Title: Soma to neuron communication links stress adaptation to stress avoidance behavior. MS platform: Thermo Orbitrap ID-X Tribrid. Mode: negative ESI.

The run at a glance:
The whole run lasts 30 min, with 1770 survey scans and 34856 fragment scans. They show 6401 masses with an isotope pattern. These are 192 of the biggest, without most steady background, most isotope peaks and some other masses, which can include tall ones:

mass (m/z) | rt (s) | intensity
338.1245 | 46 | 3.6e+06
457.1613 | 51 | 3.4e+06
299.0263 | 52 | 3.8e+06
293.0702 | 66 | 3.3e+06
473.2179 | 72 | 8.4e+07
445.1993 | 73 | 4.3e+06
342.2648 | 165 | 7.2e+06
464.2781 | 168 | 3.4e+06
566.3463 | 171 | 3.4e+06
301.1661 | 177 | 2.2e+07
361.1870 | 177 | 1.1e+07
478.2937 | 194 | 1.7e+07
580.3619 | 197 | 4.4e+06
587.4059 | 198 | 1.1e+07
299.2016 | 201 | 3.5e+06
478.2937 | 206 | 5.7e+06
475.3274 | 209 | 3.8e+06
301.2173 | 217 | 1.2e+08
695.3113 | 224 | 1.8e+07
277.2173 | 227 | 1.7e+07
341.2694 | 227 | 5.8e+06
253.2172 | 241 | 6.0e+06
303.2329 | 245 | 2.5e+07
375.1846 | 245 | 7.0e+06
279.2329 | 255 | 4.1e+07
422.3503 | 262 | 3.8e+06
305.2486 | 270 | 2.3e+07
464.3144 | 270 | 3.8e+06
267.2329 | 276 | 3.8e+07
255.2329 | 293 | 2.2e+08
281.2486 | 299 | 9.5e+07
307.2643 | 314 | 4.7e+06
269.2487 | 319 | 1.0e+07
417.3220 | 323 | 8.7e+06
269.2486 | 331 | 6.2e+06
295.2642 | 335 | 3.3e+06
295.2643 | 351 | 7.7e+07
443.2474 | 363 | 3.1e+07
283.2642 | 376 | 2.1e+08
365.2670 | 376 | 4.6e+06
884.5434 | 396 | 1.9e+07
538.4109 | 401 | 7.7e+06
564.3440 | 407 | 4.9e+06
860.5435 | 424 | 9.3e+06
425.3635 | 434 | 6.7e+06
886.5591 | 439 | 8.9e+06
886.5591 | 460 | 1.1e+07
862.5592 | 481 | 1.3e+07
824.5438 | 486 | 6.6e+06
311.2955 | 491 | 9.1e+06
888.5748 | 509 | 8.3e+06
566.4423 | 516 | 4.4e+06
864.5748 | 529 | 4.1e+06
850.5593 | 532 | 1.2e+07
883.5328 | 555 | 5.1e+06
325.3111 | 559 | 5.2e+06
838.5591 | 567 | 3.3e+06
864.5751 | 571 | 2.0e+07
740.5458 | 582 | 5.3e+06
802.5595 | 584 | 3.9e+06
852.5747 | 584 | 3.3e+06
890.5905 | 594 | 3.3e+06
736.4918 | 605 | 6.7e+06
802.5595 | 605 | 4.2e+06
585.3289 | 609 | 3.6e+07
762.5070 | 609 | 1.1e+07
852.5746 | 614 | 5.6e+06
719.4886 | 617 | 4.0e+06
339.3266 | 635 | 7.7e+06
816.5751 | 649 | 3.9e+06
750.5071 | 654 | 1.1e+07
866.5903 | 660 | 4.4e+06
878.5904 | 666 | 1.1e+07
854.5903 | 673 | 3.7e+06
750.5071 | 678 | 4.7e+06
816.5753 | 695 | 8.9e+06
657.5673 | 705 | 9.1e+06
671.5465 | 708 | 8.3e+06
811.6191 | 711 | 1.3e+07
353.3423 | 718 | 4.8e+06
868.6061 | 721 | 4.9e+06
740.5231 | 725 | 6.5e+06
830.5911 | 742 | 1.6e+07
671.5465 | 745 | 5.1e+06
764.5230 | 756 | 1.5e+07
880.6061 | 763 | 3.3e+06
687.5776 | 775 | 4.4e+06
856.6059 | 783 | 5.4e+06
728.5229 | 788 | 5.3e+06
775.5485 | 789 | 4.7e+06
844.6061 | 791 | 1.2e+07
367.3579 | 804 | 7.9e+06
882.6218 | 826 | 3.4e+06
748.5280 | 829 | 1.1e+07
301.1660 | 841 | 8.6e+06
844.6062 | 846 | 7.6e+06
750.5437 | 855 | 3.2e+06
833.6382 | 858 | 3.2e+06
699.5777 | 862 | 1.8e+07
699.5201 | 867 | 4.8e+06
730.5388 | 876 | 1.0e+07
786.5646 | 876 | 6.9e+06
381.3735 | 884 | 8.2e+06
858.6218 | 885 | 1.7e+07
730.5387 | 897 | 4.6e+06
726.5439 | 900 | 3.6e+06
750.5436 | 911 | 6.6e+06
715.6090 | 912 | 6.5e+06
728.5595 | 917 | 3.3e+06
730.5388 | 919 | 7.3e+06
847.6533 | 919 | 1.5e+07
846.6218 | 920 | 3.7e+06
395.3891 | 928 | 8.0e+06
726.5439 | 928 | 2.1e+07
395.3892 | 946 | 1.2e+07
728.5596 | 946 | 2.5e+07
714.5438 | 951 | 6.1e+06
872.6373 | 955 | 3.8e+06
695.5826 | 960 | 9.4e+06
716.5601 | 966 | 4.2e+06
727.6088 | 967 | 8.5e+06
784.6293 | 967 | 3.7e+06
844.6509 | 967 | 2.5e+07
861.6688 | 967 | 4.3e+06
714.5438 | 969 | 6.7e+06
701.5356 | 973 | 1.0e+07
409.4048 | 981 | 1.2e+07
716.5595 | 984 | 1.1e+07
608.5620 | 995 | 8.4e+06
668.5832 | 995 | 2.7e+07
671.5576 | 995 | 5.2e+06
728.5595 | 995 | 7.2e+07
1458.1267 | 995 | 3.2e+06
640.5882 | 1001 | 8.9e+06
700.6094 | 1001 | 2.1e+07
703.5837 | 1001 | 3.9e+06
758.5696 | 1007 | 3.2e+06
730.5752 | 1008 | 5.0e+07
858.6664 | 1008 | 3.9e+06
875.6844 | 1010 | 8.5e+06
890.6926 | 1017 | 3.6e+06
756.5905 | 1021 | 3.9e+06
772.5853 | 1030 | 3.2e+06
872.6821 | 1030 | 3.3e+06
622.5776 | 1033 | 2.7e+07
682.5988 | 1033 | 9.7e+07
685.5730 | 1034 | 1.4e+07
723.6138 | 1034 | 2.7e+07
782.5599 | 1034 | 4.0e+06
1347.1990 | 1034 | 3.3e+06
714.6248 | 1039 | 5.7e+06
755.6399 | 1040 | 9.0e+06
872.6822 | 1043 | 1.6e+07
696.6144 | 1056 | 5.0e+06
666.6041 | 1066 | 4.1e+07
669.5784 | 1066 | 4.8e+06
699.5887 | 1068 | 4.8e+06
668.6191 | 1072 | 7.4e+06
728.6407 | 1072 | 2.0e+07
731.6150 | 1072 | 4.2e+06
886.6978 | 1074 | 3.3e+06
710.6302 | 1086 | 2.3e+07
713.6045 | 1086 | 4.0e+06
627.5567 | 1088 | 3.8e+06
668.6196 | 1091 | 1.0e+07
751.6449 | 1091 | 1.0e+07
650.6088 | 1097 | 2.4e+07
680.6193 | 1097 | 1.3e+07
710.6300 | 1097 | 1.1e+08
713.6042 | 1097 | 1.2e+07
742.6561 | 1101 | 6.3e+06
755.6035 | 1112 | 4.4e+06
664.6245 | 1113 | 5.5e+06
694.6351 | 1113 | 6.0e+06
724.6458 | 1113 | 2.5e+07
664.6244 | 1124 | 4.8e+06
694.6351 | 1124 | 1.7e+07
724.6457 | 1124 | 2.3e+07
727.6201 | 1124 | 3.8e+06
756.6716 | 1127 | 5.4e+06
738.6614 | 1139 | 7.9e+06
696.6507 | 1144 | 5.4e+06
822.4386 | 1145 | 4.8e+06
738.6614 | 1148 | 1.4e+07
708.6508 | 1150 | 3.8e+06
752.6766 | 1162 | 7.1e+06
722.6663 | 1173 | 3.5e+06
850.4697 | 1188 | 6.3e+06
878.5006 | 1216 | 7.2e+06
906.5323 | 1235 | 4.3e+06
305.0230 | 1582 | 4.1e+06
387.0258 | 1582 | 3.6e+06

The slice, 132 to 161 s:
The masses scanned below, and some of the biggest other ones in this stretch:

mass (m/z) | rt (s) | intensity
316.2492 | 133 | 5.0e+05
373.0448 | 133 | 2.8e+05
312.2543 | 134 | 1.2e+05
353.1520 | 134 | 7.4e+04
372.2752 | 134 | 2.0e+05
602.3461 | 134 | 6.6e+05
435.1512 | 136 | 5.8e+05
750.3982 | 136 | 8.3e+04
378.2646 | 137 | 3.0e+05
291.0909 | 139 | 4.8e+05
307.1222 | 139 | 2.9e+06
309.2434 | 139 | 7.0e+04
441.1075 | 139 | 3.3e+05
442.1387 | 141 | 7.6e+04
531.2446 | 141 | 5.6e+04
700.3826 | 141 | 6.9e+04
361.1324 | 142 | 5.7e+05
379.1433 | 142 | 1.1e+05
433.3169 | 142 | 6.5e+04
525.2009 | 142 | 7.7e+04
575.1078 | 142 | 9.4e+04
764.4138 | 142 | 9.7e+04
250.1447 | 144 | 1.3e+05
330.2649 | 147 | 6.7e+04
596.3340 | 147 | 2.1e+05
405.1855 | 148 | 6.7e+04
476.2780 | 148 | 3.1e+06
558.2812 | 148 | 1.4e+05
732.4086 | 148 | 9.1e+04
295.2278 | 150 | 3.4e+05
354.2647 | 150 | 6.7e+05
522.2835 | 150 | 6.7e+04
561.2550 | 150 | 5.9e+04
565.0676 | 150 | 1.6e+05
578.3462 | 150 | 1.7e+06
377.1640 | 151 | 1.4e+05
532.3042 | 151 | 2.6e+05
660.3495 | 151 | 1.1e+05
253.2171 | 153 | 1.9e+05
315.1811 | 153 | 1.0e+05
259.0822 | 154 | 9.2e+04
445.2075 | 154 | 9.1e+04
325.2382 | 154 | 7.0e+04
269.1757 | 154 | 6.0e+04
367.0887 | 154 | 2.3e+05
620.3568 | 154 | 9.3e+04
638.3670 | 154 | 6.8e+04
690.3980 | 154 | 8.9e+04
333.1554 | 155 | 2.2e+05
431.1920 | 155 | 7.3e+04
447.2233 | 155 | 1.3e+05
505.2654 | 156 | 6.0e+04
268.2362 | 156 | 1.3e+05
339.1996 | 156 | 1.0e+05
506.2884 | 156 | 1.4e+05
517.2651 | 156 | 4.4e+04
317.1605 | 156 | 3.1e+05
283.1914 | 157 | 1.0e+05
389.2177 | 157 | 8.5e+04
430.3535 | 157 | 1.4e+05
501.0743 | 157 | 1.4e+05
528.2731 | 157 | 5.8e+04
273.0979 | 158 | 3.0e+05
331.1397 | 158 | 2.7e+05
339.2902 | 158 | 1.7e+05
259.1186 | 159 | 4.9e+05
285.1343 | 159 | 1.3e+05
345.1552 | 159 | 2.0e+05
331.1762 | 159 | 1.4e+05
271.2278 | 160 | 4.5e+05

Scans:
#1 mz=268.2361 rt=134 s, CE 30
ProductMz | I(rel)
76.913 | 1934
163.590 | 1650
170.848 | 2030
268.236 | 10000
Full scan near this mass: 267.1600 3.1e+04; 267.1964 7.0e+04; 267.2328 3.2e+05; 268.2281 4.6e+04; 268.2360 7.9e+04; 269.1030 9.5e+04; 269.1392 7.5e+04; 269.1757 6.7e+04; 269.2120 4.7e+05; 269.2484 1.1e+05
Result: Ion formula C17H31O2-; adduct and structure open. The selected precursor is its M+1 isotope peak.

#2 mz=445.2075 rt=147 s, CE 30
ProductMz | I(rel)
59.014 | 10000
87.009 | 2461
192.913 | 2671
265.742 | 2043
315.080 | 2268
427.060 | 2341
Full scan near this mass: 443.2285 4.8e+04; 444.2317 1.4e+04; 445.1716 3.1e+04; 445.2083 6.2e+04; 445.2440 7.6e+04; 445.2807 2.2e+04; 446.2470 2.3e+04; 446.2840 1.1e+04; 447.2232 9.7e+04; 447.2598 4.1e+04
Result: Tentative composition C21H33O10-. A better scan would help confirm this. Estimated probability 0.75. The spectrum may be mixed.
Assigned peaks:
- 87.009 = C3H3O3-
- 59.014 = C2H3O2-

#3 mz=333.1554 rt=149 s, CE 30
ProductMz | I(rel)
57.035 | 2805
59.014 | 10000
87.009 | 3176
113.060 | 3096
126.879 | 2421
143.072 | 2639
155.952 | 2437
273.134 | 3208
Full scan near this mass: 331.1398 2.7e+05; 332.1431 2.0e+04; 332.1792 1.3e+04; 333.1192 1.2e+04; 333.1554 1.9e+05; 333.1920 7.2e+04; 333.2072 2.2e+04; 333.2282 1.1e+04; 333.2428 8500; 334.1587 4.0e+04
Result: Tentative composition C15H25O8-. Estimated probability 0.74.
Assigned peaks:
- 273.134 = C13H21O6- (C2H4O2 lost)
- 143.072 = C7H11O3- (C8H14O5 lost)
- 113.060 = C6H9O2-
- 87.009 = C3H3O3-
- 59.014 = C2H3O2-
- 57.035 = C3H5O-

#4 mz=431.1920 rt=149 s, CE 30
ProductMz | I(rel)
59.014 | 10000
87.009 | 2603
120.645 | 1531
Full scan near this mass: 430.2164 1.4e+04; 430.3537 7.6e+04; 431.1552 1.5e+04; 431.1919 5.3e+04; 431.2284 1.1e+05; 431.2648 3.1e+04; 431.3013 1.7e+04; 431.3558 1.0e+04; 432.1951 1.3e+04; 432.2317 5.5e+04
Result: Ion formula C20H31O10-; adduct and structure open. A better scan would help confirm this. Estimated probability 0.93. The spectrum may be mixed.
Assigned peaks:
- 87.009 = C3H3O3-
- 59.014 = C2H3O2-

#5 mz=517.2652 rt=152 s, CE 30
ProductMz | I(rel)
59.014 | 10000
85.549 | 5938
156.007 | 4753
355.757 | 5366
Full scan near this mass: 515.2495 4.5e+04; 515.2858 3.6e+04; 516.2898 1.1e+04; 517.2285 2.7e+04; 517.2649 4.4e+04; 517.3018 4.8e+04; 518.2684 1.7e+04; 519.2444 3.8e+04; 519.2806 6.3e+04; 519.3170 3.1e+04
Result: Tentative composition C25H41O11-. Another ion of the same compound would help confirm this. Estimated probability 0.67. The spectrum may be mixed.
Assigned peaks:
- 156.007 = C6H4O5-•
- 59.014 = C2H3O2-

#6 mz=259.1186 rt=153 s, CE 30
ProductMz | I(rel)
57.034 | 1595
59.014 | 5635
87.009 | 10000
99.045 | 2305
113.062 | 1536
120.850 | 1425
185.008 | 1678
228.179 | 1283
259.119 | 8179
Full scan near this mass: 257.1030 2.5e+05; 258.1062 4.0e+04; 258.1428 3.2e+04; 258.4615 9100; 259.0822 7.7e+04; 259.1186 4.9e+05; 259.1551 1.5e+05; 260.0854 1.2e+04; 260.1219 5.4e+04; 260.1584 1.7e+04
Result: Ion formula C12H19O6-; adduct and structure open. Estimated probability 1.00.
Assigned peaks:
- 259.119 = C12H19O6- (precursor)
- 113.062 = C6H9O2- (C6H10O4 lost)
- 99.045 = C5H7O2- (C7H12O4 lost)
- 87.009 = C3H3O3- (C9H16O3 lost)
- 59.014 = C2H3O2-
- 57.034 = C3H5O-

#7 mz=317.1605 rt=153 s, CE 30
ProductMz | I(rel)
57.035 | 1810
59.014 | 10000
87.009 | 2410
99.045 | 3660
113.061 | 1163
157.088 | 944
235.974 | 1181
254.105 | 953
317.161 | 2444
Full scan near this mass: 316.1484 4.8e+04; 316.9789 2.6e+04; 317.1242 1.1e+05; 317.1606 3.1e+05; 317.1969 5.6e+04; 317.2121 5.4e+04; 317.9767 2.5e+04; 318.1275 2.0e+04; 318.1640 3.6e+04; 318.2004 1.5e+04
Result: Ion formula C15H25O7-; adduct and structure open. Estimated probability 0.92.
Assigned peaks:
- 317.161 = C15H25O7- (precursor)
- 113.061 = C6H9O2-
- 99.045 = C5H7O2-
- 87.009 = C3H3O3-
- 59.014 = C2H3O2-
- 57.035 = C3H5O-

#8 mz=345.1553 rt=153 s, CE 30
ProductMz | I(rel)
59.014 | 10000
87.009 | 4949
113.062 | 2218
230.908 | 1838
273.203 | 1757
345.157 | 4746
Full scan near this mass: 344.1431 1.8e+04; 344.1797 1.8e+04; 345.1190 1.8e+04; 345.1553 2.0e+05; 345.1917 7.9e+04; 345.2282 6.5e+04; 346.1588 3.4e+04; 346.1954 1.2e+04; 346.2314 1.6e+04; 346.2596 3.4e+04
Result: Ion formula C16H25O8-; adduct and structure open. Estimated probability 0.91.
Assigned peaks:
- 345.157 = C16H25O8- (precursor)
- 113.062 = C6H9O2-
- 87.009 = C3H3O3-
- 59.014 = C2H3O2-

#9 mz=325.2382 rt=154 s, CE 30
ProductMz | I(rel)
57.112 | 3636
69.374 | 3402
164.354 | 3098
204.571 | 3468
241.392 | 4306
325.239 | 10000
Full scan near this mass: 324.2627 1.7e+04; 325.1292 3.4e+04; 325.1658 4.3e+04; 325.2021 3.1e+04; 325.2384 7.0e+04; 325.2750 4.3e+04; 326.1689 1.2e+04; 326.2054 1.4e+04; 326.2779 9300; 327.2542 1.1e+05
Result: Ion formula C19H33O4-; adduct and structure open. A better scan would help confirm this. The spectrum may be mixed.

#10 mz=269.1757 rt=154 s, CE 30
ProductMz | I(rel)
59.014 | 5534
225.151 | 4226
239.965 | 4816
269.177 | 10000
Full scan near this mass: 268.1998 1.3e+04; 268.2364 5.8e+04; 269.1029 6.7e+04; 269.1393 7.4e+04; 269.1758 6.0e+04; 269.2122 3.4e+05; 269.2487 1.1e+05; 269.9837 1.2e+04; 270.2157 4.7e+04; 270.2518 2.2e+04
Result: Likely formula C15H26O4 ([M-H]-, ion C15H25O4-). Estimated probability 0.74. The spectrum may be mixed.
Assigned peaks:
- 269.177 = C15H25O4- (precursor)
- 225.151 = C13H21O3- (C2H4O lost)
- 59.014 = C2H3O2-

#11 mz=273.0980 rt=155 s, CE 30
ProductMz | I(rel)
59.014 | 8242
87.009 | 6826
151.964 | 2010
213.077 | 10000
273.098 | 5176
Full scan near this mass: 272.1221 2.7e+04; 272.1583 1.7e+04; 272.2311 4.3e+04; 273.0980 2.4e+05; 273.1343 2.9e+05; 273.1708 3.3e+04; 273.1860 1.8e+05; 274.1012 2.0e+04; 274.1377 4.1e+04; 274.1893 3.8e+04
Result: Ion formula C12H17O7-; adduct and structure open. Estimated probability 0.99.
Assigned peaks:
- 273.098 = C12H17O7- (precursor)
- 213.077 = C10H13O5- (C2H4O2 lost)
- 87.009 = C3H3O3- (C9H14O4 lost)
- 59.014 = C2H3O2-

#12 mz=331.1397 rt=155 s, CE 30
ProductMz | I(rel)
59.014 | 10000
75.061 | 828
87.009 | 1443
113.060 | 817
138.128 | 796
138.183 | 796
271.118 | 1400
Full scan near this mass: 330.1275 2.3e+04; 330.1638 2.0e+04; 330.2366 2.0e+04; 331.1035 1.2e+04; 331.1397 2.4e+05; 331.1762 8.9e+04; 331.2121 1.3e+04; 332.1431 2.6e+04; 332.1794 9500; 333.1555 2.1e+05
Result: Ion formula C15H23O8-; adduct and structure open. Estimated probability 0.99.
Assigned peaks:
- 271.118 = C13H19O6- (C2H4O2 lost)
- 113.060 = C6H9O2-
- 87.009 = C3H3O3-
- 59.014 = C2H3O2-

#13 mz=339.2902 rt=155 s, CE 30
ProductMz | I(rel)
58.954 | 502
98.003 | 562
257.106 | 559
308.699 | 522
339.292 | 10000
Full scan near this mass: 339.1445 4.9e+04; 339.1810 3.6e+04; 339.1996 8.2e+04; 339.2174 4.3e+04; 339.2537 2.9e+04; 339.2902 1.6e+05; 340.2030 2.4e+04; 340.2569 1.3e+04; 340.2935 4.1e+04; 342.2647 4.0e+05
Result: Tentative composition C21H39O3-. The spectrum may be mixed.

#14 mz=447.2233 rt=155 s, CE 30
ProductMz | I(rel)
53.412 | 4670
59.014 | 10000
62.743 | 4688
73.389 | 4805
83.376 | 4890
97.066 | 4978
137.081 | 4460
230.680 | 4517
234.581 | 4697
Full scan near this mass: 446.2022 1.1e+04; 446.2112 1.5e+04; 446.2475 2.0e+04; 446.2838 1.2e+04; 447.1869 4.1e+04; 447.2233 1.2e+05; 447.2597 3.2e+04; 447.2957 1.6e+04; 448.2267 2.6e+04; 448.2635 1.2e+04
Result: Ion formula C21H35O10-; adduct and structure open. Some main peaks are unassigned, so the spectrum may be mixed.

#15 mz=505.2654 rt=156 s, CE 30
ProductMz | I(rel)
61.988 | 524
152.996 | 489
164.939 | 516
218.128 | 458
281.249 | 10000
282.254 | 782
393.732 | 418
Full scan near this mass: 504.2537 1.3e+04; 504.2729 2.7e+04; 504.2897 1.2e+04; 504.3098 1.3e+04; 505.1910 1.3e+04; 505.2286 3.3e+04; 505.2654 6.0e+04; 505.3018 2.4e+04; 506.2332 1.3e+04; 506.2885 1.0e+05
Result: Tentative composition C24H41O11-. Another ion of the same compound would help confirm this. Estimated probability 0.85. The spectrum may be mixed.
Assigned peaks:
- 281.249 = C18H33O2-

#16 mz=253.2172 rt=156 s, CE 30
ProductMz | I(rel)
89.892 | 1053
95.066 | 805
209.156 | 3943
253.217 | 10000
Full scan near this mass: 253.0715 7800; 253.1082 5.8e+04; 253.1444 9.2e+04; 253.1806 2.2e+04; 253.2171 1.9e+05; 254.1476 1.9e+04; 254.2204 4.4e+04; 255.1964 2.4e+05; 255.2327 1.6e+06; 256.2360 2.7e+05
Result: Tentative composition C16H29O2-.

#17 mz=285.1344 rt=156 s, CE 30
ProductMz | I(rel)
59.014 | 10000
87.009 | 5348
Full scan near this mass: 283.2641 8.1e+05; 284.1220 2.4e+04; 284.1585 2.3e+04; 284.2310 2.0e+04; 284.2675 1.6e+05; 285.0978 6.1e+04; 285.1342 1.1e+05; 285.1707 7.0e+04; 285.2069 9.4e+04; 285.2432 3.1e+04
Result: Ion formula C14H21O6-; adduct and structure open. Estimated probability 0.98.
Assigned peaks:
- 87.009 = C3H3O3- (C11H18O3 lost)
- 59.014 = C2H3O2-

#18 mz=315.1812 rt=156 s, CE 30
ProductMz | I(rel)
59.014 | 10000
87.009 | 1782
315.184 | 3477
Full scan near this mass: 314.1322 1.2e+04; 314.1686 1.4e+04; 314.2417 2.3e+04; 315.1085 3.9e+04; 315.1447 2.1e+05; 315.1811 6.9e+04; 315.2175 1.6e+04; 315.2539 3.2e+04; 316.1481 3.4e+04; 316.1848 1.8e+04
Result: Ion formula C16H27O6-; adduct and structure open. Estimated probability 0.99.
Assigned peaks:
- 315.184 = C16H27O6- (precursor)
- 87.009 = C3H3O3-
- 59.014 = C2H3O2-

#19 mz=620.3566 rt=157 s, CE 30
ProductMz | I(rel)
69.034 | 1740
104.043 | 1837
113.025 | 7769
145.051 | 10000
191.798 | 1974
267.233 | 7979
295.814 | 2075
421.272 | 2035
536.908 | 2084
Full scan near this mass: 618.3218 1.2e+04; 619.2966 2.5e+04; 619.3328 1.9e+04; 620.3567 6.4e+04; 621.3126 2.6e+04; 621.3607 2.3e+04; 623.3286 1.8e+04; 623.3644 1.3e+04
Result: Tentative composition C30H55NO10P-. Another ion of the same compound would help confirm this. Estimated probability 0.63.
Assigned peaks:
- 421.272 = C21H42O6P- (C9H13NO4 lost)
- 267.233 = C17H31O2-
- 145.051 = C6H9O4-
- 113.025 = C5H5O3-
- 69.034 = C4H5O-

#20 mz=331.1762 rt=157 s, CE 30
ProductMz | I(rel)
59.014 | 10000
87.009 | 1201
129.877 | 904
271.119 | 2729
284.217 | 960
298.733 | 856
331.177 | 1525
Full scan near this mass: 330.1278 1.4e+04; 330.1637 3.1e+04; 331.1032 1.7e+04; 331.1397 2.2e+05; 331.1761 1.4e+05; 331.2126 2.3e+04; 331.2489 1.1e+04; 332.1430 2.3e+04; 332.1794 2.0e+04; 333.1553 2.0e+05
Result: Ion formula C16H27O7-; adduct and structure open. Estimated probability 0.98.
Assigned peaks:
- 331.177 = C16H27O7- (precursor)
- 271.119 = C13H19O6- (C3H8O lost)
- 87.009 = C3H3O3-
- 59.014 = C2H3O2-

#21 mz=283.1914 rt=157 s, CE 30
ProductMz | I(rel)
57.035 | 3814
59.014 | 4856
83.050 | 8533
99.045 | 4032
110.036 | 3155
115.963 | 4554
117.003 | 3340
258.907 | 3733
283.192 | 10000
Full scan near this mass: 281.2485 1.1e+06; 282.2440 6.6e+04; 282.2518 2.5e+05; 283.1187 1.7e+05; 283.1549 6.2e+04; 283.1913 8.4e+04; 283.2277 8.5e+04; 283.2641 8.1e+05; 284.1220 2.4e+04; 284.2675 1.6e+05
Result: Tentative composition C16H27O4-. Estimated probability 0.65. The spectrum may be mixed.
Assigned peaks:
- 283.192 = C16H27O4- (precursor)
- 99.045 = C5H7O2- (C11H20O2 lost)
- 83.050 = C5H7O-
- 59.014 = C2H3O2-
- 57.035 = C3H5O-

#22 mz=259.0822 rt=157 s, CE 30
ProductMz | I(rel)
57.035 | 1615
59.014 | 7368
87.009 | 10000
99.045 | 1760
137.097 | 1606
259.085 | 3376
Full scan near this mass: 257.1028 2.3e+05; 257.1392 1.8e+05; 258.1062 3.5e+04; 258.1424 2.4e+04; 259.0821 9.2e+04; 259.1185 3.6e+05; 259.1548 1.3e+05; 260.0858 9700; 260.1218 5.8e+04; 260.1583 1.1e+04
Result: Ion formula C11H15O7-; adduct and structure open. Estimated probability 0.99.
Assigned peaks:
- 259.085 = C11H15O7- (precursor)
- 137.097 = C9H13O- (C2H2O6 lost)
- 99.045 = C5H7O2- (C6H8O5 lost)
- 87.009 = C3H3O3- (C8H12O4 lost)
- 59.014 = C2H3O2-
- 57.035 = C3H5O-

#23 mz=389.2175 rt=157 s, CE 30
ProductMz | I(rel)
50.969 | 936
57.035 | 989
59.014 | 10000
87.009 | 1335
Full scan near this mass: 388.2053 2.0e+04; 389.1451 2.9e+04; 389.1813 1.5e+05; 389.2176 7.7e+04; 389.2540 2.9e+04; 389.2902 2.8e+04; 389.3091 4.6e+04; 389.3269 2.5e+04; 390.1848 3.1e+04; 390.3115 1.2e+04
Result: Ion formula C19H33O8-; adduct and structure open. Estimated probability 1.00.
Assigned peaks:
- 87.009 = C3H3O3-
- 59.014 = C2H3O2-
- 57.035 = C3H5O-

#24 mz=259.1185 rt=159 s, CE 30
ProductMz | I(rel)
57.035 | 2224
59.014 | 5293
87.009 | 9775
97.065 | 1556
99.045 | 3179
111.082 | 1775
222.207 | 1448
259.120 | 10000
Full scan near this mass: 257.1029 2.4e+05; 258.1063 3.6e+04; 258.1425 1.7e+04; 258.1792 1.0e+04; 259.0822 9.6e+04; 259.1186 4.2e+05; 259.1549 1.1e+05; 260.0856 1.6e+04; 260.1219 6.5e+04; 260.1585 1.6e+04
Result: Ion formula C12H19O6-; adduct and structure open. Estimated probability 1.00.
Assigned peaks:
- 259.120 = C12H19O6- (precursor)
- 111.082 = C7H11O- (C5H8O5 lost)
- 99.045 = C5H7O2- (C7H12O4 lost)
- 97.065 = C6H9O- (C6H10O5 lost)
- 87.009 = C3H3O3- (C9H16O3 lost)
- 59.014 = C2H3O2-
- 57.035 = C3H5O-

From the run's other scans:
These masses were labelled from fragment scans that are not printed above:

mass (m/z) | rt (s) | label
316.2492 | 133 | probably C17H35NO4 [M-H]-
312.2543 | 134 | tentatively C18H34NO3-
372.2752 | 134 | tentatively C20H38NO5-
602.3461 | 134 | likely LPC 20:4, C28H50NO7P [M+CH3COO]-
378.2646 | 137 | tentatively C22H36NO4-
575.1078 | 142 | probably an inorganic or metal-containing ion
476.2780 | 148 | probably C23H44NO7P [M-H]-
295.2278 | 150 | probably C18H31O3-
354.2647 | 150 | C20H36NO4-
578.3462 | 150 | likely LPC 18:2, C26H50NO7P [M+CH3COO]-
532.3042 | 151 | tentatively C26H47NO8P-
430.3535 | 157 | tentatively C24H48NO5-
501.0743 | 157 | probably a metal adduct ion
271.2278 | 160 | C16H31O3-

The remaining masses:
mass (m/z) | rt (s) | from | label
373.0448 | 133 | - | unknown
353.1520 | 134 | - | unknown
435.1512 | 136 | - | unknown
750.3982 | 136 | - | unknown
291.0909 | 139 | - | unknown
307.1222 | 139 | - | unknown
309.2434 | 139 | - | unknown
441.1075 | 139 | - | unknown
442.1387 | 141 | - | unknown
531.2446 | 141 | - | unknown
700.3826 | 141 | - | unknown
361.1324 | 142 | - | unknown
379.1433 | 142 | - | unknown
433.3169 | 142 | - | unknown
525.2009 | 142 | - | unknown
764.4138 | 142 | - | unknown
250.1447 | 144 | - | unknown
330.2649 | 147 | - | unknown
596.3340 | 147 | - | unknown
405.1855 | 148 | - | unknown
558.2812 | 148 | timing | probably [M-H+CH3COONa]- of the molecule that gives 476.2780 (C23H44NO7P)
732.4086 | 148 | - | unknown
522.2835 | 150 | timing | probably [M+HCOO]- of the molecule that gives 476.2780 (C23H44NO7P)
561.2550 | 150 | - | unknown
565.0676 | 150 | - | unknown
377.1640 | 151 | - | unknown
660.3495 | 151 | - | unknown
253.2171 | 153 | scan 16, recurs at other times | tentatively C16H29O2- (perhaps background, or a peak's tail)
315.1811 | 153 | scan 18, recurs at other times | C16H27O6- (perhaps background, or a peak's tail)
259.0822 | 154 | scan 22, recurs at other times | C11H15O7- (perhaps background, or a peak's tail)
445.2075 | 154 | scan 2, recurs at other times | tentatively C21H33O10- (the spectrum may be mixed) (perhaps background, or a peak's tail)
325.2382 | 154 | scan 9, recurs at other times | probably C19H33O4- (the spectrum may be mixed) (perhaps background, or a peak's tail)
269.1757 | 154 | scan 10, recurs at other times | probably C15H26O4 [M-H]- (the spectrum may be mixed) (perhaps background, or a peak's tail)
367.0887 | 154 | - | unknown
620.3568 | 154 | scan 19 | tentatively C30H55NO10P-
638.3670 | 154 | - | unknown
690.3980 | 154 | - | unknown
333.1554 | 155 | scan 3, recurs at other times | tentatively C15H25O8- (perhaps background, or a peak's tail)
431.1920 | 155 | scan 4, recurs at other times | probably C20H31O10- (the spectrum may be mixed) (perhaps background, or a peak's tail)
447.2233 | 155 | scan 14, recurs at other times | probably C21H35O10- (the spectrum may be mixed) (perhaps background, or a peak's tail)
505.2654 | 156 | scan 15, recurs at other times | tentatively C24H41O11- (the spectrum may be mixed) (perhaps background, or a peak's tail)
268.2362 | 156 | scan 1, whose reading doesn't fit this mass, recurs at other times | unknown (perhaps background, or a peak's tail)
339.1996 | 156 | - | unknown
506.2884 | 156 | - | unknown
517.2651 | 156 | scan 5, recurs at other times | tentatively C25H41O11- (the spectrum may be mixed) (perhaps background, or a peak's tail)
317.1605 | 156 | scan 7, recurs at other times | C15H25O7- (perhaps background, or a peak's tail)
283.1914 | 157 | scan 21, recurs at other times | tentatively C16H27O4- (the spectrum may be mixed) (perhaps background, or a peak's tail)
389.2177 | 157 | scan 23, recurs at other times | C19H33O8- (perhaps background, or a peak's tail)
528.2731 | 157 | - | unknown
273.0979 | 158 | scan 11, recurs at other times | C12H17O7- (perhaps background, or a peak's tail)
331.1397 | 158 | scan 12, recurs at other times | C15H23O8- (perhaps background, or a peak's tail)
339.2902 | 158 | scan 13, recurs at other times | tentatively C21H39O3- (the spectrum may be mixed) (perhaps background, or a peak's tail)
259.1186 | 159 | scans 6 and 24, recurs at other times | C12H19O6- (perhaps background, or a peak's tail)
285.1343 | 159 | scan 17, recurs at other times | C14H21O6- (perhaps background, or a peak's tail)
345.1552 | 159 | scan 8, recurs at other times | C16H25O8- (perhaps background, or a peak's tail)
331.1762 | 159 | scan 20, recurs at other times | C16H27O7- (perhaps background, or a peak's tail)

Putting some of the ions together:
- At 148 s, 3 masses probably come from one molecule, C23H44NO7P: 476.2780 [M-H]-, 522.2835 [M+HCOO]- and 558.2812 [M-H+CH3COONa]-.